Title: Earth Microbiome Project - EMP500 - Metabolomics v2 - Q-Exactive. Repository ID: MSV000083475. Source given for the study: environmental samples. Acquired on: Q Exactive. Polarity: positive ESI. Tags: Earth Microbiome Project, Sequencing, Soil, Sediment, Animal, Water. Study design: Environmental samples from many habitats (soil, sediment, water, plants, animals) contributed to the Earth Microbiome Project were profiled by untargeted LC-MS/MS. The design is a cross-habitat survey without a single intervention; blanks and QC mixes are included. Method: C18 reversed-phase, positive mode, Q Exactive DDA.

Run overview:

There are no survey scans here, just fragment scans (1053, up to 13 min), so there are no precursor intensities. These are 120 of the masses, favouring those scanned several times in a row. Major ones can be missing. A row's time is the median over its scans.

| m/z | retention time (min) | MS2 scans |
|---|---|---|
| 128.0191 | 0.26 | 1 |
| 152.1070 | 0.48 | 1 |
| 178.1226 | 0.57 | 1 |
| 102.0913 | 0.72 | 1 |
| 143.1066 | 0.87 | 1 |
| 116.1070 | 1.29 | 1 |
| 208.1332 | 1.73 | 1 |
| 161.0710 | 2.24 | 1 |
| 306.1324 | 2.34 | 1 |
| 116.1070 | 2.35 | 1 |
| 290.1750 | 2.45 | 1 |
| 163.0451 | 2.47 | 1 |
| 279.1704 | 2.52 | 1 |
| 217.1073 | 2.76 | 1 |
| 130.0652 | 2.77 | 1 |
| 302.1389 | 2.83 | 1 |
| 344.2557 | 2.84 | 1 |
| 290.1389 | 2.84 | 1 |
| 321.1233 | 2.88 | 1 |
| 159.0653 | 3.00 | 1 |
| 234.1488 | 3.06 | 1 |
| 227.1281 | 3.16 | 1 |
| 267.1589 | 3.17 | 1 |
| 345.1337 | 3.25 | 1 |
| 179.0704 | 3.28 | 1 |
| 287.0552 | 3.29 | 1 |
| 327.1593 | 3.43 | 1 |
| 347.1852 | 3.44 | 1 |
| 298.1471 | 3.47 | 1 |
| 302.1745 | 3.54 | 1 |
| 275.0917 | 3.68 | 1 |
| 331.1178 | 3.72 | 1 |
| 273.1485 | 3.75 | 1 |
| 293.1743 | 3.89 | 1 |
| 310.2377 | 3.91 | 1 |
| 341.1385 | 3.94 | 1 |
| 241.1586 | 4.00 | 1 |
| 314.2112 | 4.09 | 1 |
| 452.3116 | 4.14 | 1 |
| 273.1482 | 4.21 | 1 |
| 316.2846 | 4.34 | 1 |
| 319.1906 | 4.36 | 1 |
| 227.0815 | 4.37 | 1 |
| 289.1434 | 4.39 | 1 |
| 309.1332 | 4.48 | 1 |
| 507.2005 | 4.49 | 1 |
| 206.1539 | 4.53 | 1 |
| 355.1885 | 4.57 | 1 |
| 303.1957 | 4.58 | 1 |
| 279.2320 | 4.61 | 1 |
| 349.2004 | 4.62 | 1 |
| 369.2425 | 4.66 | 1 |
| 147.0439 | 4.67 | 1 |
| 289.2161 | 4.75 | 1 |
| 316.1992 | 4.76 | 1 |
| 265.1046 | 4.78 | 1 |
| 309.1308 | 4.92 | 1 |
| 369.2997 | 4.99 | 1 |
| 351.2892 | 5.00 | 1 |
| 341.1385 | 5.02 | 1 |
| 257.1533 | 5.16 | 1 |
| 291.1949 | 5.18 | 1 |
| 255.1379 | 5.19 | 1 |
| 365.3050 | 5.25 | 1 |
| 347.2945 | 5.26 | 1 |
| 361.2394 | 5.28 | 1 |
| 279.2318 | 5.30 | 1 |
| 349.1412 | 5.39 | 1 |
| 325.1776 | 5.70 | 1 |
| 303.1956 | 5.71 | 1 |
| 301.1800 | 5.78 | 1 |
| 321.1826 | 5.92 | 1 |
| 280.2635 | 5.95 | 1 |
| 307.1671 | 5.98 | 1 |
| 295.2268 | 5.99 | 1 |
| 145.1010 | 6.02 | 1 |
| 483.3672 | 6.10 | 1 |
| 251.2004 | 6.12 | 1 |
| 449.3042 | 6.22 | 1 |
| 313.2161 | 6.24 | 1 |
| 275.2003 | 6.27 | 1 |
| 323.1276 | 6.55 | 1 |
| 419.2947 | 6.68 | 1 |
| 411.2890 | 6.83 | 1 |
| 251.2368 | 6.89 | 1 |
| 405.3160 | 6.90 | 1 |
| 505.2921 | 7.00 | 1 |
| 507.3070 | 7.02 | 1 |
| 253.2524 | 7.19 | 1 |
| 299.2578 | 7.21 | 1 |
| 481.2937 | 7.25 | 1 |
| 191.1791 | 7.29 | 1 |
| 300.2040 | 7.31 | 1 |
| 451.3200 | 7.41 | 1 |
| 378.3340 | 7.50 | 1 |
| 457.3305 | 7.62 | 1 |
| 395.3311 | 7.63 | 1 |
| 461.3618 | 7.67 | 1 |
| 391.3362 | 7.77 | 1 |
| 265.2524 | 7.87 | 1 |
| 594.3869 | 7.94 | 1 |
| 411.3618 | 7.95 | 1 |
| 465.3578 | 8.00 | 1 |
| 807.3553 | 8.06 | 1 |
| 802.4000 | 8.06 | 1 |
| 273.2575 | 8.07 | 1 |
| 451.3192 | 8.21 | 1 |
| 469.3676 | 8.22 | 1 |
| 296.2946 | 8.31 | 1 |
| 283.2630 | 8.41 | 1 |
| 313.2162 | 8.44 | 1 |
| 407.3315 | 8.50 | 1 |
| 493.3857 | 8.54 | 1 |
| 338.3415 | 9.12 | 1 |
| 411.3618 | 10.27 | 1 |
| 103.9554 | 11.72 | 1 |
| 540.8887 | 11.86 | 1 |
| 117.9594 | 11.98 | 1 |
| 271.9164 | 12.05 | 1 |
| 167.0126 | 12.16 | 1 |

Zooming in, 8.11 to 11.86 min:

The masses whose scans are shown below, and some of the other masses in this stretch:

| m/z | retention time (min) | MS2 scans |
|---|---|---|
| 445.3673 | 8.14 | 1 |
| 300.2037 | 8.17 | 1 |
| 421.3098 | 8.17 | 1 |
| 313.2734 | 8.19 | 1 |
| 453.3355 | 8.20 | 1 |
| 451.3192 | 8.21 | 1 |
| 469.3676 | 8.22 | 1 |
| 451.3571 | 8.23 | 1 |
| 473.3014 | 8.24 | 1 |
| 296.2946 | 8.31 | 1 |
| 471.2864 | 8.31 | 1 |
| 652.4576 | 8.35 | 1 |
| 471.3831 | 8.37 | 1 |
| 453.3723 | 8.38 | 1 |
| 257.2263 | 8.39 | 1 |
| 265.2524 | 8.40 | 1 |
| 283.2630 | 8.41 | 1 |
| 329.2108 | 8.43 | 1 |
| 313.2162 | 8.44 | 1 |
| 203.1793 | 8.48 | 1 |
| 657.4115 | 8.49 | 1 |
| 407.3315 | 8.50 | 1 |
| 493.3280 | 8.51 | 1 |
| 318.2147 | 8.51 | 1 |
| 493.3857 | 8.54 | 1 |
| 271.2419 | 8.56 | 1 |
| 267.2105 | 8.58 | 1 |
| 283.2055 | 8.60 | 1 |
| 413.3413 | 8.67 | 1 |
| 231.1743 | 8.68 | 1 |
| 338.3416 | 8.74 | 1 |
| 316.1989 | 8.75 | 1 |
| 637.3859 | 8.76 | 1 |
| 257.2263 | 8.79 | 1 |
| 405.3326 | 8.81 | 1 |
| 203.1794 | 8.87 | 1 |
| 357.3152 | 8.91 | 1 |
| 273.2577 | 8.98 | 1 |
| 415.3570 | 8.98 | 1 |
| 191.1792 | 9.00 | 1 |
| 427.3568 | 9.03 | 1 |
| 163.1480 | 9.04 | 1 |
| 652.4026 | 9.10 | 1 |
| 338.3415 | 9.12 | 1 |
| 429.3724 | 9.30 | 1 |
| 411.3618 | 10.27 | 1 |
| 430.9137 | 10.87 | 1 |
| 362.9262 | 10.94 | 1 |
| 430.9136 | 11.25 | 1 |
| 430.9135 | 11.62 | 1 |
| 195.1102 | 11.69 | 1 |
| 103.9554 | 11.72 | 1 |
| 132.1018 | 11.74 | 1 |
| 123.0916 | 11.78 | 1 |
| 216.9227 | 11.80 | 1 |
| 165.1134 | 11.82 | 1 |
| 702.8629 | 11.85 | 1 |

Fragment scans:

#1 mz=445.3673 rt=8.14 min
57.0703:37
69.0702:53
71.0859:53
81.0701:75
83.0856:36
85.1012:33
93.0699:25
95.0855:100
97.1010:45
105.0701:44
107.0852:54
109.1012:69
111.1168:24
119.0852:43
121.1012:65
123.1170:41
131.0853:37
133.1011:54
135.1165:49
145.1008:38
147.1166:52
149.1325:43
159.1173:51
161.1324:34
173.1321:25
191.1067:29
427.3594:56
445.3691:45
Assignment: Ion formula C29H49O3+; adduct and structure open. (p = 1.00).
Peak assignments:
  57.0703 = C4H9+
  69.0702 = C5H9+
  71.0859 = C5H11+
  81.0701 = C6H9+
  83.0856 = C6H11+
  85.1012 = C6H13+
  93.0699 = C7H9+
  95.0855 = C7H11+
  97.1010 = C7H13+
  105.0701 = C8H9+
  107.0852 = C8H11+
  109.1012 = C8H13+
  111.1168 = C8H15+
  119.0852 = C9H11+
  123.1170 = C9H15+
  135.1165 = C10H15+
  149.1325 = C11H17+
  161.1324 = C12H17+
  173.1321 = C13H17+
  191.1067 = C12H15O2+
  445.3691 = precursor

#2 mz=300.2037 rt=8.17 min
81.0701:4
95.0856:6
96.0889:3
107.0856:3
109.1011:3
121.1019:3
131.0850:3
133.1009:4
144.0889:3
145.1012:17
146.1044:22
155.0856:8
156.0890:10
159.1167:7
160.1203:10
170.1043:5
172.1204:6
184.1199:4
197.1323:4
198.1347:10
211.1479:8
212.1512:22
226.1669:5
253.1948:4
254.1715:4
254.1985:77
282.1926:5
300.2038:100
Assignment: Ion formula C20H27O2+; adduct and structure open. The selected precursor is its M+1 isotope peak.

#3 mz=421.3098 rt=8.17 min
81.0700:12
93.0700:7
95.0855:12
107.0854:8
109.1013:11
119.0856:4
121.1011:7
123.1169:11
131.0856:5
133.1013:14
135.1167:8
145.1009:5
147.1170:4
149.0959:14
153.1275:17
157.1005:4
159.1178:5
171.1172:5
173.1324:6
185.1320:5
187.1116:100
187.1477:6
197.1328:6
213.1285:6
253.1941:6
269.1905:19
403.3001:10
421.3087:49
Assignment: Ion formula C29H41O2+; adduct and structure open. (p = 0.99). Likely class: Prenol lipids.
Peak assignments:
  81.0700 = C6H9+
  93.0700 = C7H9+
  95.0855 = C7H11+
  107.0854 = C8H11+
  109.1013 = C8H13+
  119.0856 = C9H11+
  123.1169 = C9H15+
  135.1167 = C10H15+
  149.0959 = C10H13O+
  153.1275 = C10H17O+
  157.1005 = C12H13+
  171.1172 = C13H15+
  173.1324 = C13H17+
  185.1320 = C14H17+
  187.1116 = C13H15O+
  187.1477 = C14H19+
  197.1328 = C15H17+
  253.1941 = C19H25+ (loss of C10H16O2)
  269.1905 = C19H25O+ (loss of C10H16O)
  403.3001 = C29H39O+ (loss of H2O)
  421.3087 = precursor

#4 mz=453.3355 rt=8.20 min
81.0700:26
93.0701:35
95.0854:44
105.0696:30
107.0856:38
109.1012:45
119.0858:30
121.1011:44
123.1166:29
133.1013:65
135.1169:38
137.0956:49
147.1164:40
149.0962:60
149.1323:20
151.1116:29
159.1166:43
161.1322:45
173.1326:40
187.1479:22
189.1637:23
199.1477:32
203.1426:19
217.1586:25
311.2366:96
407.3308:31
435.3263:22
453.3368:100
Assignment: Ion formula C30H45O3+; adduct and structure open. (p = 1.00). Likely class: Prenol lipids.
Peak assignments:
  81.0700 = C6H9+
  93.0701 = C7H9+
  95.0854 = C7H11+
  105.0696 = C8H9+
  107.0856 = C8H11+
  109.1012 = C8H13+
  119.0858 = C9H11+
  123.1166 = C9H15+
  135.1169 = C10H15+
  137.0956 = C9H13O+
  149.0962 = C10H13O+
  149.1323 = C11H17+
  151.1116 = C10H15O+
  161.1322 = C12H17+
  173.1326 = C13H17+
  187.1479 = C14H19+
  189.1637 = C14H21+
  199.1477 = C15H19+
  203.1426 = C14H19O+
  217.1586 = C15H21O+
  311.2366 = C22H31O+ (loss of C8H14O2)
  407.3308 = C29H43O+ (loss of CH2O2)
  435.3263 = C30H43O2+ (loss of H2O)
  453.3368 = precursor

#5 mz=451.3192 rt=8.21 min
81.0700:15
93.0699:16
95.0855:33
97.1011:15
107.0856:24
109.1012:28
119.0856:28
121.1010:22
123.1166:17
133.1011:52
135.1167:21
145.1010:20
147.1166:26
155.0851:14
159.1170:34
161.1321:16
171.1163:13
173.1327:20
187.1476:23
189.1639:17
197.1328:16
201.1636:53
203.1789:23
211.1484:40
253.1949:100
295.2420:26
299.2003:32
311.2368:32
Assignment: Ion formula C30H43O3+; adduct and structure open. (p = 0.99).
Peak assignments:
  81.0700 = C6H9+
  93.0699 = C7H9+
  95.0855 = C7H11+
  97.1011 = C7H13+
  107.0856 = C8H11+
  109.1012 = C8H13+
  119.0856 = C9H11+
  123.1166 = C9H15+
  135.1167 = C10H15+
  155.0851 = C12H11+
  161.1321 = C12H17+
  171.1163 = C13H15+
  173.1327 = C13H17+
  187.1476 = C14H19+
  189.1639 = C14H21+
  197.1328 = C15H17+
  201.1636 = C15H21+
  203.1789 = C15H23+
  211.1484 = C16H19+
  253.1949 = C19H25+ (loss of C11H18O3)
  295.2420 = C22H31+ (loss of C8H12O3)
  299.2003 = C20H27O2+ (loss of C10H16O)
  311.2368 = C22H31O+ (loss of C8H12O2)

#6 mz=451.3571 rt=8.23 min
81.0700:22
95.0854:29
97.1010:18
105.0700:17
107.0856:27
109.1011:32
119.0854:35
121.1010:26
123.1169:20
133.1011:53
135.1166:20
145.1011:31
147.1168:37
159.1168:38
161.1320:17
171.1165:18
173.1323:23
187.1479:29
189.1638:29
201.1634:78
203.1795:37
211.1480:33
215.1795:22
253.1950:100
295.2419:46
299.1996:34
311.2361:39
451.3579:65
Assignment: Ion formula C31H47O2+; adduct and structure open. (p = 1.00). Likely class: Prenol lipids.
Peak assignments:
  81.0700 = C6H9+
  95.0854 = C7H11+
  97.1010 = C7H13+
  105.0700 = C8H9+
  107.0856 = C8H11+
  109.1011 = C8H13+
  119.0854 = C9H11+
  123.1169 = C9H15+
  135.1166 = C10H15+
  161.1320 = C12H17+
  171.1165 = C13H15+
  173.1323 = C13H17+
  187.1479 = C14H19+
  189.1638 = C14H21+
  201.1634 = C15H21+
  203.1795 = C15H23+
  211.1480 = C16H19+
  215.1795 = C16H23+
  253.1950 = C19H25+ (loss of C12H22O2)
  295.2419 = C22H31+ (loss of C9H16O2)
  299.1996 = C20H27O2+ (loss of C11H20)
  311.2361 = C22H31O+ (loss of C9H16O)
  451.3579 = precursor

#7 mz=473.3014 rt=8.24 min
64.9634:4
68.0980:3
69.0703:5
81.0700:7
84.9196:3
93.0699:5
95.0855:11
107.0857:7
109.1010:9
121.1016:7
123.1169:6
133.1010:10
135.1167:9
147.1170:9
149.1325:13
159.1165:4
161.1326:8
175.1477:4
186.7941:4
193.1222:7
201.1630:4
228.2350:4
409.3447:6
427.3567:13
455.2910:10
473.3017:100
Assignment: Ion formula probably C30H42NaO3+. This ion alone may not settle the call. (p = 0.89).
Peak assignments:
  69.0703 = C5H9+
  81.0700 = C6H9+
  93.0699 = C7H9+
  95.0855 = C7H11+
  107.0857 = C8H11+
  109.1010 = C8H13+
  123.1169 = C9H15+
  135.1167 = C10H15+
  149.1325 = C11H17+
  161.1326 = C12H17+
  175.1477 = C13H19+
  193.1222 = C12H17O2+
  201.1630 = C15H21+
  455.2910 = C30H40NaO2+ (loss of H2O)
  473.3017 = precursor

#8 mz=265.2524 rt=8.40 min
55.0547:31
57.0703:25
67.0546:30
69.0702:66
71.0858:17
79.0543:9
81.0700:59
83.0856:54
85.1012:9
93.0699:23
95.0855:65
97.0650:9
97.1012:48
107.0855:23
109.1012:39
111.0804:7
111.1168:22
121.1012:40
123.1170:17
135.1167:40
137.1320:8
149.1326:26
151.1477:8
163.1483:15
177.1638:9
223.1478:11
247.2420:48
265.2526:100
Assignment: C18H34O2, seen as [M+H-H2O]+: FA 18:1. Class: fatty acid.
Peak assignments:
  55.0547 = C4H7+
  57.0703 = C4H9+
  67.0546 = C5H7+ (loss of C13H26O)
  69.0702 = C5H9+ (loss of C13H24O)
  71.0858 = C5H11+ (loss of C13H22O)
  79.0543 = C6H7+ (loss of C12H26O)
  81.0700 = C6H9+ (loss of C12H24O)
  83.0856 = C6H11+ (loss of C12H22O)
  85.1012 = C6H13+ (loss of C12H20O)
  93.0699 = C7H9+ (loss of C11H24O)
  95.0855 = C7H11+ (loss of C11H22O)
  97.0650 = C6H9O+ (loss of C12H24)
  97.1012 = C7H13+ (loss of C11H20O)
  107.0855 = C8H11+ (loss of C10H22O)
  109.1012 = C8H13+ (loss of C10H20O)
  111.0804 = C7H11O+ (loss of C11H22)
  111.1168 = C8H15+ (loss of C10H18O)
  123.1170 = C9H15+ (loss of C9H18O)
  135.1167 = C10H15+ (loss of C8H18O)
  137.1320 = C10H17+ (loss of C8H16O)
  149.1326 = C11H17+ (loss of C7H16O)
  151.1477 = C11H19+ (loss of C7H14O)
  163.1483 = C12H19+ (loss of C6H14O)
  177.1638 = C13H21+ (loss of C5H12O)
  247.2420 = C18H31+ (loss of H2O)
  265.2526 = precursor

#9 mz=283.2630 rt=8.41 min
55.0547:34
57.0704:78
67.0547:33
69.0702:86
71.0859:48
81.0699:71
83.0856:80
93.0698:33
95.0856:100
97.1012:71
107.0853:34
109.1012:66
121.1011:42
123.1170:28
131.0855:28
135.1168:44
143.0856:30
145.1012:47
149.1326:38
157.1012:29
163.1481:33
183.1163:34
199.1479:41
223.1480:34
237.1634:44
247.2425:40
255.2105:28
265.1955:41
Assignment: Comes out with scan 8, and together they fit one molecule, C18H34O2, as [M+H-H2O]+ there and [M+H]+ here. That would make the ion C18H35O2+.
Peak assignments:
  55.0547 = C4H7+
  57.0704 = C4H9+
  67.0547 = C5H7+
  69.0702 = C5H9+
  71.0859 = C5H11+
  81.0699 = C6H9+
  83.0856 = C6H11+
  93.0698 = C7H9+
  95.0856 = C7H11+ (loss of C11H24O2)
  97.1012 = C7H13+ (loss of C11H22O2)
  107.0853 = C8H11+
  109.1012 = C8H13+ (loss of C10H22O2)
  123.1170 = C9H15+ (loss of C9H20O2)
  135.1168 = C10H15+
  149.1326 = C11H17+
  247.2425 = C18H31+ (loss of 2 H2O)

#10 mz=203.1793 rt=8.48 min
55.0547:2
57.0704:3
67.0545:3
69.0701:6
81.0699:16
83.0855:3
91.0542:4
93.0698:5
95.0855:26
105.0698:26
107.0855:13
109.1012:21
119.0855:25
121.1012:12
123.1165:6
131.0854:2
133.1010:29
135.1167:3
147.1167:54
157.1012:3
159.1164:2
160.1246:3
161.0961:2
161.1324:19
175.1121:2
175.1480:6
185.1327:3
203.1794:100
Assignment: Ion formula C15H23+; adduct and structure open. (p = 1.00).
Peak assignments:
  55.0547 = C4H7+ (loss of C11H16)
  57.0704 = C4H9+ (loss of C11H14)
  67.0545 = C5H7+ (loss of C10H16)
  69.0701 = C5H9+ (loss of C10H14)
  81.0699 = C6H9+ (loss of C9H14)
  83.0855 = C6H11+ (loss of C9H12)
  91.0542 = C7H7+ (loss of C8H16)
  93.0698 = C7H9+ (loss of C8H14)
  95.0855 = C7H11+ (loss of C8H12)
  105.0698 = C8H9+ (loss of C7H14)
  107.0855 = C8H11+ (loss of C7H12)
  109.1012 = C8H13+ (loss of C7H10)
  119.0855 = C9H11+ (loss of C6H12)
  123.1165 = C9H15+ (loss of C6H8)
  135.1167 = C10H15+ (loss of C5H8)
  161.1324 = C12H17+ (loss of C3H6)
  175.1480 = C13H19+ (loss of C2H4)
  203.1794 = precursor

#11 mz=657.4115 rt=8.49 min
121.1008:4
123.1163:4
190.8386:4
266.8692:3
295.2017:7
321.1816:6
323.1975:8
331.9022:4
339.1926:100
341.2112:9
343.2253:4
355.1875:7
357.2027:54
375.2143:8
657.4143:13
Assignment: Likely formula C40H58O6 ([M+Na]+, ion C40H58NaO6+). (p = 0.71).
Possible structures for C40H58O6 [M+Na]+ (probability):
  0.08 CC1=CC2OC(OOC3OC4C=C(C)CCC=C(C)CCC5OC5(C)CCC4=C3C)C(C)=C2CCC2(C)OC2CCC(C)=CCC1
  0.03 C=C1CCC2C(C)(C)CCCC2(C)C1CC=C(C=O)CC(=O)OC1OC(=O)C(=CCC2C(=C)CCC3C(C)(C)CCCC23C)C1O
  0.89 something else
Peak assignments:
  321.1816 = C20H26NaO2+
  323.1975 = C20H28NaO2+
  339.1926 = C20H28NaO3+
  341.2112 = C22H29O3+
  355.1875 = C20H28NaO4+
  357.2027 = C20H30NaO4+
  375.2143 = C20H32NaO5+
  657.4143 = precursor

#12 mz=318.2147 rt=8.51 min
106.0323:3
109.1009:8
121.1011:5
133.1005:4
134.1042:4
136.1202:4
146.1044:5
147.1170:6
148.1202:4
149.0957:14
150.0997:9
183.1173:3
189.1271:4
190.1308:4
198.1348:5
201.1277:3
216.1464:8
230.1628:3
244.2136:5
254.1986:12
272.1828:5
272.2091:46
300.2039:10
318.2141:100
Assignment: Losses from the precursor: H2O to 300.2039, CH2O2 to 272.2091, CH2O2 + H2O to 254.1986, C2H2O3 to 244.2136. By mass alone: 149.0957 C10H13O+, 109.1009 C8H13+.

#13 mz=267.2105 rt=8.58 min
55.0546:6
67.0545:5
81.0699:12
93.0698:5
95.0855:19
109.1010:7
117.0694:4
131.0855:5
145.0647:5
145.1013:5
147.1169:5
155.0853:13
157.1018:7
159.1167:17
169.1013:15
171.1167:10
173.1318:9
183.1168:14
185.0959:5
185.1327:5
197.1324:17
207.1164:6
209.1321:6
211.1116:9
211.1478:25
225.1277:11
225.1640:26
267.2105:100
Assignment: Ion formula C20H27+; adduct and structure open. (p = 1.00).
Peak assignments:
  55.0546 = C4H7+
  67.0545 = C5H7+
  81.0699 = C6H9+ (loss of C14H18)
  93.0698 = C7H9+ (loss of C13H18)
  95.0855 = C7H11+ (loss of C13H16)
  109.1010 = C8H13+ (loss of C12H14)
  117.0694 = C9H9+ (loss of C11H18)
  155.0853 = C12H11+ (loss of C8H16)
  157.1018 = C12H13+ (loss of C8H14)
  169.1013 = C13H13+ (loss of C7H14)
  171.1167 = C13H15+ (loss of C7H12)
  173.1318 = C13H17+ (loss of C7H10)
  183.1168 = C14H15+ (loss of C6H12)
  185.1327 = C14H17+ (loss of C6H10)
  197.1324 = C15H17+ (loss of C5H10)
  209.1321 = C16H17+ (loss of C4H10)
  211.1478 = C16H19+ (loss of C4H8)
  225.1640 = C17H21+ (loss of C3H6)
  267.2105 = precursor

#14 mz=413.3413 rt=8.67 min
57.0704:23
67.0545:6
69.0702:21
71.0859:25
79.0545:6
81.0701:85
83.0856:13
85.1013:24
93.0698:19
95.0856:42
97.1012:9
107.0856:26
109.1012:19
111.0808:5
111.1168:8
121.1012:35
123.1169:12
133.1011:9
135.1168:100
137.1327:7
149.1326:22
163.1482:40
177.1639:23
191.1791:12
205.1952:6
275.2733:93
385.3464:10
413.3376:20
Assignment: Ion formula C28H45O2+; adduct and structure open. (p = 0.96).
Peak assignments:
  57.0704 = C4H9+
  67.0545 = C5H7+
  69.0702 = C5H9+
  71.0859 = C5H11+
  79.0545 = C6H7+
  81.0701 = C6H9+
  83.0856 = C6H11+
  85.1013 = C6H13+
  93.0698 = C7H9+
  95.0856 = C7H11+
  97.1012 = C7H13+
  107.0856 = C8H11+
  109.1012 = C8H13+
  111.0808 = C7H11O+
  111.1168 = C8H15+
  123.1169 = C9H15+
  135.1168 = C10H15+
  137.1327 = C10H17+
  149.1326 = C11H17+
  163.1482 = C12H19+
  177.1639 = C13H21+
  191.1791 = C14H23+
  205.1952 = C15H25+
  275.2733 = C20H35+ (loss of C8H10O2)
  385.3464 = C27H45O+ (loss of CO)
  413.3376 = precursor

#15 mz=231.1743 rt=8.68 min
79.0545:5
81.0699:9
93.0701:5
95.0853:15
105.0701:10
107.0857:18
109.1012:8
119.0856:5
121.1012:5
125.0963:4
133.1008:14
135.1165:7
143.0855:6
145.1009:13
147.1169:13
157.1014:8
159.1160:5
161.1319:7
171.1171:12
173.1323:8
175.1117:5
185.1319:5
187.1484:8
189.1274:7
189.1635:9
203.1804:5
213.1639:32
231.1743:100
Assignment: Ion formula C16H23O+; adduct and structure open. (p = 1.00).
Peak assignments:
  79.0545 = C6H7+ (loss of C10H16O)
  81.0699 = C6H9+ (loss of C10H14O)
  93.0701 = C7H9+ (loss of C9H14O)
  95.0853 = C7H11+ (loss of C9H12O)
  105.0701 = C8H9+ (loss of C8H14O)
  107.0857 = C8H11+ (loss of C8H12O)
  109.1012 = C8H13+ (loss of C8H10O)
  119.0856 = C9H11+ (loss of C7H12O)
  125.0963 = C8H13O+ (loss of C8H10)
  135.1165 = C10H15+ (loss of C6H8O)
  143.0855 = C11H11+ (loss of C5H12O)
  157.1014 = C12H13+ (loss of C4H10O)
  161.1319 = C12H17+ (loss of C4H6O)
  171.1171 = C13H15+ (loss of C3H8O)
  173.1323 = C13H17+ (loss of C3H6O)
  175.1117 = C12H15O+ (loss of C4H8)
  185.1319 = C14H17+ (loss of C2H6O)
  187.1484 = C14H19+ (loss of C2H4O)
  189.1274 = C13H17O+ (loss of C3H6)
  189.1635 = C14H21+ (loss of C2H2O)
  203.1804 = C15H23+ (loss of CO)
  213.1639 = C16H21+ (loss of H2O)
  231.1743 = precursor

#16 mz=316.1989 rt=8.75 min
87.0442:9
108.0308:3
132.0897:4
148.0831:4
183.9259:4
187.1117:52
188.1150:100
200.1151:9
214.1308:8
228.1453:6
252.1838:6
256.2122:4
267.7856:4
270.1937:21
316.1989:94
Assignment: Ion formula probably C20H27O3+. The selected precursor is its M+1 isotope peak.

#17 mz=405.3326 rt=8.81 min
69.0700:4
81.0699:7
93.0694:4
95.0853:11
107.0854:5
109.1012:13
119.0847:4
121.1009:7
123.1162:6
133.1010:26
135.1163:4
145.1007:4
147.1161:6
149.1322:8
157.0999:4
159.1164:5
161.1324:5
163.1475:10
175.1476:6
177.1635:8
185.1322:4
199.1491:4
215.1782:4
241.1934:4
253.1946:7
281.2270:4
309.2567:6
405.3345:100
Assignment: Formula candidates: C21H45N2O5+ 0.09. By mass alone: 161.1324 C12H17+, 149.1322 C11H17+, 109.1012 C8H13+, 107.0854 C8H11+, 95.0853 C7H11+, 93.0694 C7H9+, 81.0699 C6H9+, 69.0700 C5H9+.

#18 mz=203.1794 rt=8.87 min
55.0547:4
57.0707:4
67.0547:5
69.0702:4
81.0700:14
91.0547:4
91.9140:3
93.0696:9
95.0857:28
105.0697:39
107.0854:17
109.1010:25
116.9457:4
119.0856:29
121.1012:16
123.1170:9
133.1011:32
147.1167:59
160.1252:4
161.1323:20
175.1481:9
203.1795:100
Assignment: Ion formula C15H23+; adduct and structure open. (p = 1.00).
Peak assignments:
  55.0547 = C4H7+ (loss of C11H16)
  57.0707 = C4H9+ (loss of C11H14)
  67.0547 = C5H7+ (loss of C10H16)
  69.0702 = C5H9+ (loss of C10H14)
  81.0700 = C6H9+ (loss of C9H14)
  91.0547 = C7H7+ (loss of C8H16)
  93.0696 = C7H9+ (loss of C8H14)
  95.0857 = C7H11+ (loss of C8H12)
  105.0697 = C8H9+ (loss of C7H14)
  107.0854 = C8H11+ (loss of C7H12)
  109.1010 = C8H13+ (loss of C7H10)
  119.0856 = C9H11+ (loss of C6H12)
  123.1170 = C9H15+ (loss of C6H8)
  161.1323 = C12H17+ (loss of C3H6)
  175.1481 = C13H19+ (loss of C2H4)
  203.1795 = precursor

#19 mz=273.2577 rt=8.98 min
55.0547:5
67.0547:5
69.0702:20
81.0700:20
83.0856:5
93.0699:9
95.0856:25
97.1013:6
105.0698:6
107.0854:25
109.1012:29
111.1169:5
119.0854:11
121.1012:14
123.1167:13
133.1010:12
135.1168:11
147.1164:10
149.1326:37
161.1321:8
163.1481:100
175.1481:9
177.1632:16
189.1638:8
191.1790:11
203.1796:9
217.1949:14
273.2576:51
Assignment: Ion formula C20H33+; adduct and structure open. (p = 1.00).
Peak assignments:
  55.0547 = C4H7+
  67.0547 = C5H7+
  69.0702 = C5H9+
  81.0700 = C6H9+ (loss of C14H24)
  83.0856 = C6H11+ (loss of C14H22)
  93.0699 = C7H9+ (loss of C13H24)
  95.0856 = C7H11+ (loss of C13H22)
  97.1013 = C7H13+ (loss of C13H20)
  105.0698 = C8H9+ (loss of C12H24)
  107.0854 = C8H11+ (loss of C12H22)
  109.1012 = C8H13+ (loss of C12H20)
  111.1169 = C8H15+ (loss of C12H18)
  119.0854 = C9H11+ (loss of C11H22)
  123.1167 = C9H15+ (loss of C11H18)
  135.1168 = C10H15+ (loss of C10H18)
  149.1326 = C11H17+ (loss of C9H16)
  161.1321 = C12H17+ (loss of C8H16)
  163.1481 = C12H19+ (loss of C8H14)
  175.1481 = C13H19+ (loss of C7H14)
  177.1632 = C13H21+ (loss of C7H12)
  189.1638 = C14H21+ (loss of C6H12)
  191.1790 = C14H23+ (loss of C6H10)
  203.1796 = C15H23+ (loss of C5H10)
  217.1949 = C16H25+ (loss of C4H8)
  273.2576 = precursor

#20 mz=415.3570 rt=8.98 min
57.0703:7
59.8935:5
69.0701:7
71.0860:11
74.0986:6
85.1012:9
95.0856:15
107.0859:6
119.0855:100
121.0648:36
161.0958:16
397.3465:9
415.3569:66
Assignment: Ion formula C28H47O2+; adduct and structure open. (p = 1.00).
Peak assignments:
  57.0703 = C4H9+
  69.0701 = C5H9+
  71.0860 = C5H11+
  85.1012 = C6H13+
  95.0856 = C7H11+
  107.0859 = C8H11+
  119.0855 = C9H11+
  121.0648 = C8H9O+
  161.0958 = C11H13O+
  397.3465 = C28H45O+ (loss of H2O)
  415.3569 = precursor

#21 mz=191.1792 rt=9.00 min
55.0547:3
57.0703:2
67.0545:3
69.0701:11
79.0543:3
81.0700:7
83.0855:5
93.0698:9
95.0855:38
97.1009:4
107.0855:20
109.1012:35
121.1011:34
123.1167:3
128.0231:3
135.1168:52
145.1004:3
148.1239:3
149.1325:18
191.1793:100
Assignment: Ion formula C14H23+; adduct and structure open. (p = 1.00).
Peak assignments:
  55.0547 = C4H7+ (loss of C10H16)
  67.0545 = C5H7+ (loss of C9H16)
  69.0701 = C5H9+ (loss of C9H14)
  79.0543 = C6H7+ (loss of C8H16)
  81.0700 = C6H9+ (loss of C8H14)
  83.0855 = C6H11+ (loss of C8H12)
  93.0698 = C7H9+ (loss of C7H14)
  95.0855 = C7H11+ (loss of C7H12)
  97.1009 = C7H13+ (loss of C7H10)
  107.0855 = C8H11+ (loss of C6H12)
  109.1012 = C8H13+ (loss of C6H10)
  123.1167 = C9H15+ (loss of C5H8)
  135.1168 = C10H15+ (loss of C4H8)
  149.1325 = C11H17+ (loss of C3H6)
  191.1793 = precursor

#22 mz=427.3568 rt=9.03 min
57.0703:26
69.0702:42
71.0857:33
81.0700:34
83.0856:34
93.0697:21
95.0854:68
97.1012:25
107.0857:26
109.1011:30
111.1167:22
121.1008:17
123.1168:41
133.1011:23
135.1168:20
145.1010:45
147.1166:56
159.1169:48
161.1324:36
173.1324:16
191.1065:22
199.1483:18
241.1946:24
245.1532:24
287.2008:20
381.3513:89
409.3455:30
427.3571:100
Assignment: Ion formula C29H47O2+; adduct and structure open. (p = 0.97).
Peak assignments:
  57.0703 = C4H9+
  69.0702 = C5H9+
  71.0857 = C5H11+
  81.0700 = C6H9+
  83.0856 = C6H11+
  93.0697 = C7H9+
  95.0854 = C7H11+
  97.1012 = C7H13+
  107.0857 = C8H11+
  109.1011 = C8H13+
  111.1167 = C8H15+
  123.1168 = C9H15+
  135.1168 = C10H15+
  161.1324 = C12H17+
  173.1324 = C13H17+
  191.1065 = C12H15O2+
  199.1483 = C15H19+
  241.1946 = C18H25+ (loss of C11H22O2)
  245.1532 = C16H21O2+ (loss of C13H26)
  287.2008 = C19H27O2+ (loss of C10H20)
  381.3513 = C28H45+ (loss of CH2O2)
  409.3455 = C29H45O+ (loss of H2O)
  427.3571 = precursor

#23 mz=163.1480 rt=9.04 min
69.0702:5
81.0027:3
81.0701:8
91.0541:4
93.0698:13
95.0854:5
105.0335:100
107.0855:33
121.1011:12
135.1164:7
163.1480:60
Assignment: Ion formula probably C12H19+.

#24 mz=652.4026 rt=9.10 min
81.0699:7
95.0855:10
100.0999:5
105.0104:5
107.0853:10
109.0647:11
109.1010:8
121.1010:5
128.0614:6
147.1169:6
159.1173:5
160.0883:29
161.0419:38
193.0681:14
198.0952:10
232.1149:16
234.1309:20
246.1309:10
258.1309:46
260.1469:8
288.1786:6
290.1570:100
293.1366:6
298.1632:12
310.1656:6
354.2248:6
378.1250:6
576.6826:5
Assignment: By mass alone: 109.1010 C8H13+, 109.0647 C7H9O+, 107.0853 C8H11+, 95.0855 C7H11+, 81.0699 C6H9+.

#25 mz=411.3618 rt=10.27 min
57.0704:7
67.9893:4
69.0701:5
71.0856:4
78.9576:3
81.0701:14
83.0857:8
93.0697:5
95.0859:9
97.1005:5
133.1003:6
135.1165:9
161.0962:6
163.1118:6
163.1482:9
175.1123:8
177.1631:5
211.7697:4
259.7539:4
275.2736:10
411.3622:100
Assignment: Ion formula C29H47O+; adduct and structure open. (p = 0.99). Likely class: Steroids and steroid derivatives.
Possible structures for C29H46O [M+H]+ (probability):
  0.27 Stigmasta-4,6-dien-3-one, CCC(CCC(C)C1CCC2C3C=CC4=CC(=O)CCC4(C)C3CCC12C)C(C)C
  0.08 Stigmasta-3,5-dien-7-one, CCC(CCC(C)C1CCC2C3C(=O)C=C4C=CCCC4(C)C3CCC12C)C(C)C
  0.03 2,4-Methylene cholesterol, C=C1CC2(C)C(=CCC3C2CCC2(C)C(C(C)CCCC(C)C)CCC32)C(=C)C1O
  0.62 something else
Peak assignments:
  57.0704 = C4H9+
  69.0701 = C5H9+
  71.0856 = C5H11+
  81.0701 = C6H9+
  83.0857 = C6H11+
  93.0697 = C7H9+
  95.0859 = C7H11+
  97.1005 = C7H13+
  135.1165 = C10H15+
  161.0962 = C11H13O+
  163.1118 = C11H15O+
  163.1482 = C12H19+
  175.1123 = C12H15O+
  177.1631 = C13H21+
  275.2736 = C20H35+ (loss of C9H12O)
  411.3622 = precursor

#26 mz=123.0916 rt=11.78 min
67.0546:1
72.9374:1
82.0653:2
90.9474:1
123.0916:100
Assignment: Ion formula C7H11N2+; adduct and structure open. (p = 1.00).
Peak assignments:
  67.0546 = C5H7+ (loss of C2H4N2)
  82.0653 = C5H8N+ (loss of C2H3N)
  123.0916 = precursor

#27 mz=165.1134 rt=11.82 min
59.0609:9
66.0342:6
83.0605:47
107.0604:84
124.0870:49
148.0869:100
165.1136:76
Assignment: Ion formula C8H13N4+; adduct and structure open. (p = 1.00).
Peak assignments:
  59.0609 = C2H7N2+ (loss of C6H6N2)
  66.0342 = C4H4N+ (loss of C4H9N3)
  83.0605 = C4H7N2+ (loss of C4H6N2)
  107.0604 = C6H7N2+ (loss of C2H6N2)
  124.0870 = C6H10N3+ (loss of C2H3N)
  148.0869 = C8H10N3+ (loss of NH3)
  165.1136 = precursor

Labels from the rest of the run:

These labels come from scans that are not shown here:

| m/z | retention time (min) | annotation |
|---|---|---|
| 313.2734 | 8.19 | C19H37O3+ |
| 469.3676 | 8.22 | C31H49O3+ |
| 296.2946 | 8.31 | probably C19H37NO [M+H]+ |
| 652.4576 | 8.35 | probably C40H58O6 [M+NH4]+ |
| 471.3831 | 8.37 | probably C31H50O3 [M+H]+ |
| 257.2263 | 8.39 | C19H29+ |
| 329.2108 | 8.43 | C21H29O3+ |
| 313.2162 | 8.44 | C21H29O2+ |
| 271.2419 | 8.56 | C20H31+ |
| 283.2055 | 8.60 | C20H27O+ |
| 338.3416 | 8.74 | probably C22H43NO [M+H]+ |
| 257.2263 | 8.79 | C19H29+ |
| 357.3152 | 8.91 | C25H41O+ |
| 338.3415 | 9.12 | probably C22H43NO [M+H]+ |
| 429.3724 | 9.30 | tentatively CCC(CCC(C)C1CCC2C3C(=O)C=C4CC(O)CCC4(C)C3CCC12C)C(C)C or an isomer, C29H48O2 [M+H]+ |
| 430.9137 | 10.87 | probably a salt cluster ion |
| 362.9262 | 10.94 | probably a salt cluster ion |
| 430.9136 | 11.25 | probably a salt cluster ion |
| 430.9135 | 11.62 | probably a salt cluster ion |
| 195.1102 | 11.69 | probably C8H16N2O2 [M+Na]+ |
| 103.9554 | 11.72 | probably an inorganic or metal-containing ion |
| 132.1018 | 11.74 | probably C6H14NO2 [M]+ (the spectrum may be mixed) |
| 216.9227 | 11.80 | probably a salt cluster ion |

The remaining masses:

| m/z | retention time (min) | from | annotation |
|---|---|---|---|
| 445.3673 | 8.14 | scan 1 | C29H49O3+ |
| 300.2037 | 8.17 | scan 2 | perhaps an isotope peak of C20H27O2+ |
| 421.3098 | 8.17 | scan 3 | C29H41O2+ |
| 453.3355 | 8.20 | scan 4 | C30H45O3+ |
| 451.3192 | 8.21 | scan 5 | C30H43O3+ |
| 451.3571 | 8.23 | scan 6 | C31H47O2+ |
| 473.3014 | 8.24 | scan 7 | tentatively C30H42NaO3+ |
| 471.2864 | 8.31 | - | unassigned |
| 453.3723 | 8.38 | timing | probably [M+H-H2O]+ of the molecule that gives 471.3831 (C31H50O3) |
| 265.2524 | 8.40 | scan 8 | putatively FA 18:1, C18H34O2 [M+H-H2O]+ |
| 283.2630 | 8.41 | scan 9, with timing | probably [M+H]+ of the molecule that gives 265.2524 (putatively FA 18:1) |
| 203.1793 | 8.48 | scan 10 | C15H23+ |
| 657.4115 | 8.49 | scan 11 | probably C40H58O6 [M+Na]+ |
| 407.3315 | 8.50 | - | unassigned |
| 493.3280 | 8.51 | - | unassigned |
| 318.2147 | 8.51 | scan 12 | unassigned |
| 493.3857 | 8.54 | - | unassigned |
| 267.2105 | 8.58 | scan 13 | C20H27+ |
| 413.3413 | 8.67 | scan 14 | C28H45O2+ |
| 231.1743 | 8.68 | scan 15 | C16H23O+ |
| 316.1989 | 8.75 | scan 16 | perhaps an isotope peak of C20H27O3+ |
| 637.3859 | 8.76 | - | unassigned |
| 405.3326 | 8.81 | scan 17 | unassigned |
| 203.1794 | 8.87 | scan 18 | C15H23+ |
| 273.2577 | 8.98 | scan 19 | C20H33+ |
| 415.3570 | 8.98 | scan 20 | C28H47O2+ |
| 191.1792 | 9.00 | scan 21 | C14H23+ |
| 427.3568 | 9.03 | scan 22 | C29H47O2+ |
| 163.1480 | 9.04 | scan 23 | tentatively C12H19+ |
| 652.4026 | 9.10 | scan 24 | unassigned |
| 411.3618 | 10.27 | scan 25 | C29H47O+ |
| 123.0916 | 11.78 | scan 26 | C7H11N2+ |
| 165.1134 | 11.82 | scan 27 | C8H13N4+ |
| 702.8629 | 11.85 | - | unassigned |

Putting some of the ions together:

- At 8.37 min, 2 masses probably come from one molecule, C31H50O3: 471.3831 [M+H]+ and 453.3723 [M+H-H2O]+.
- At 8.40 min, 2 masses probably come from one molecule, putatively FA 18:1 (C18H34O2): 265.2524 [M+H-H2O]+ and 283.2630 [M+H]+.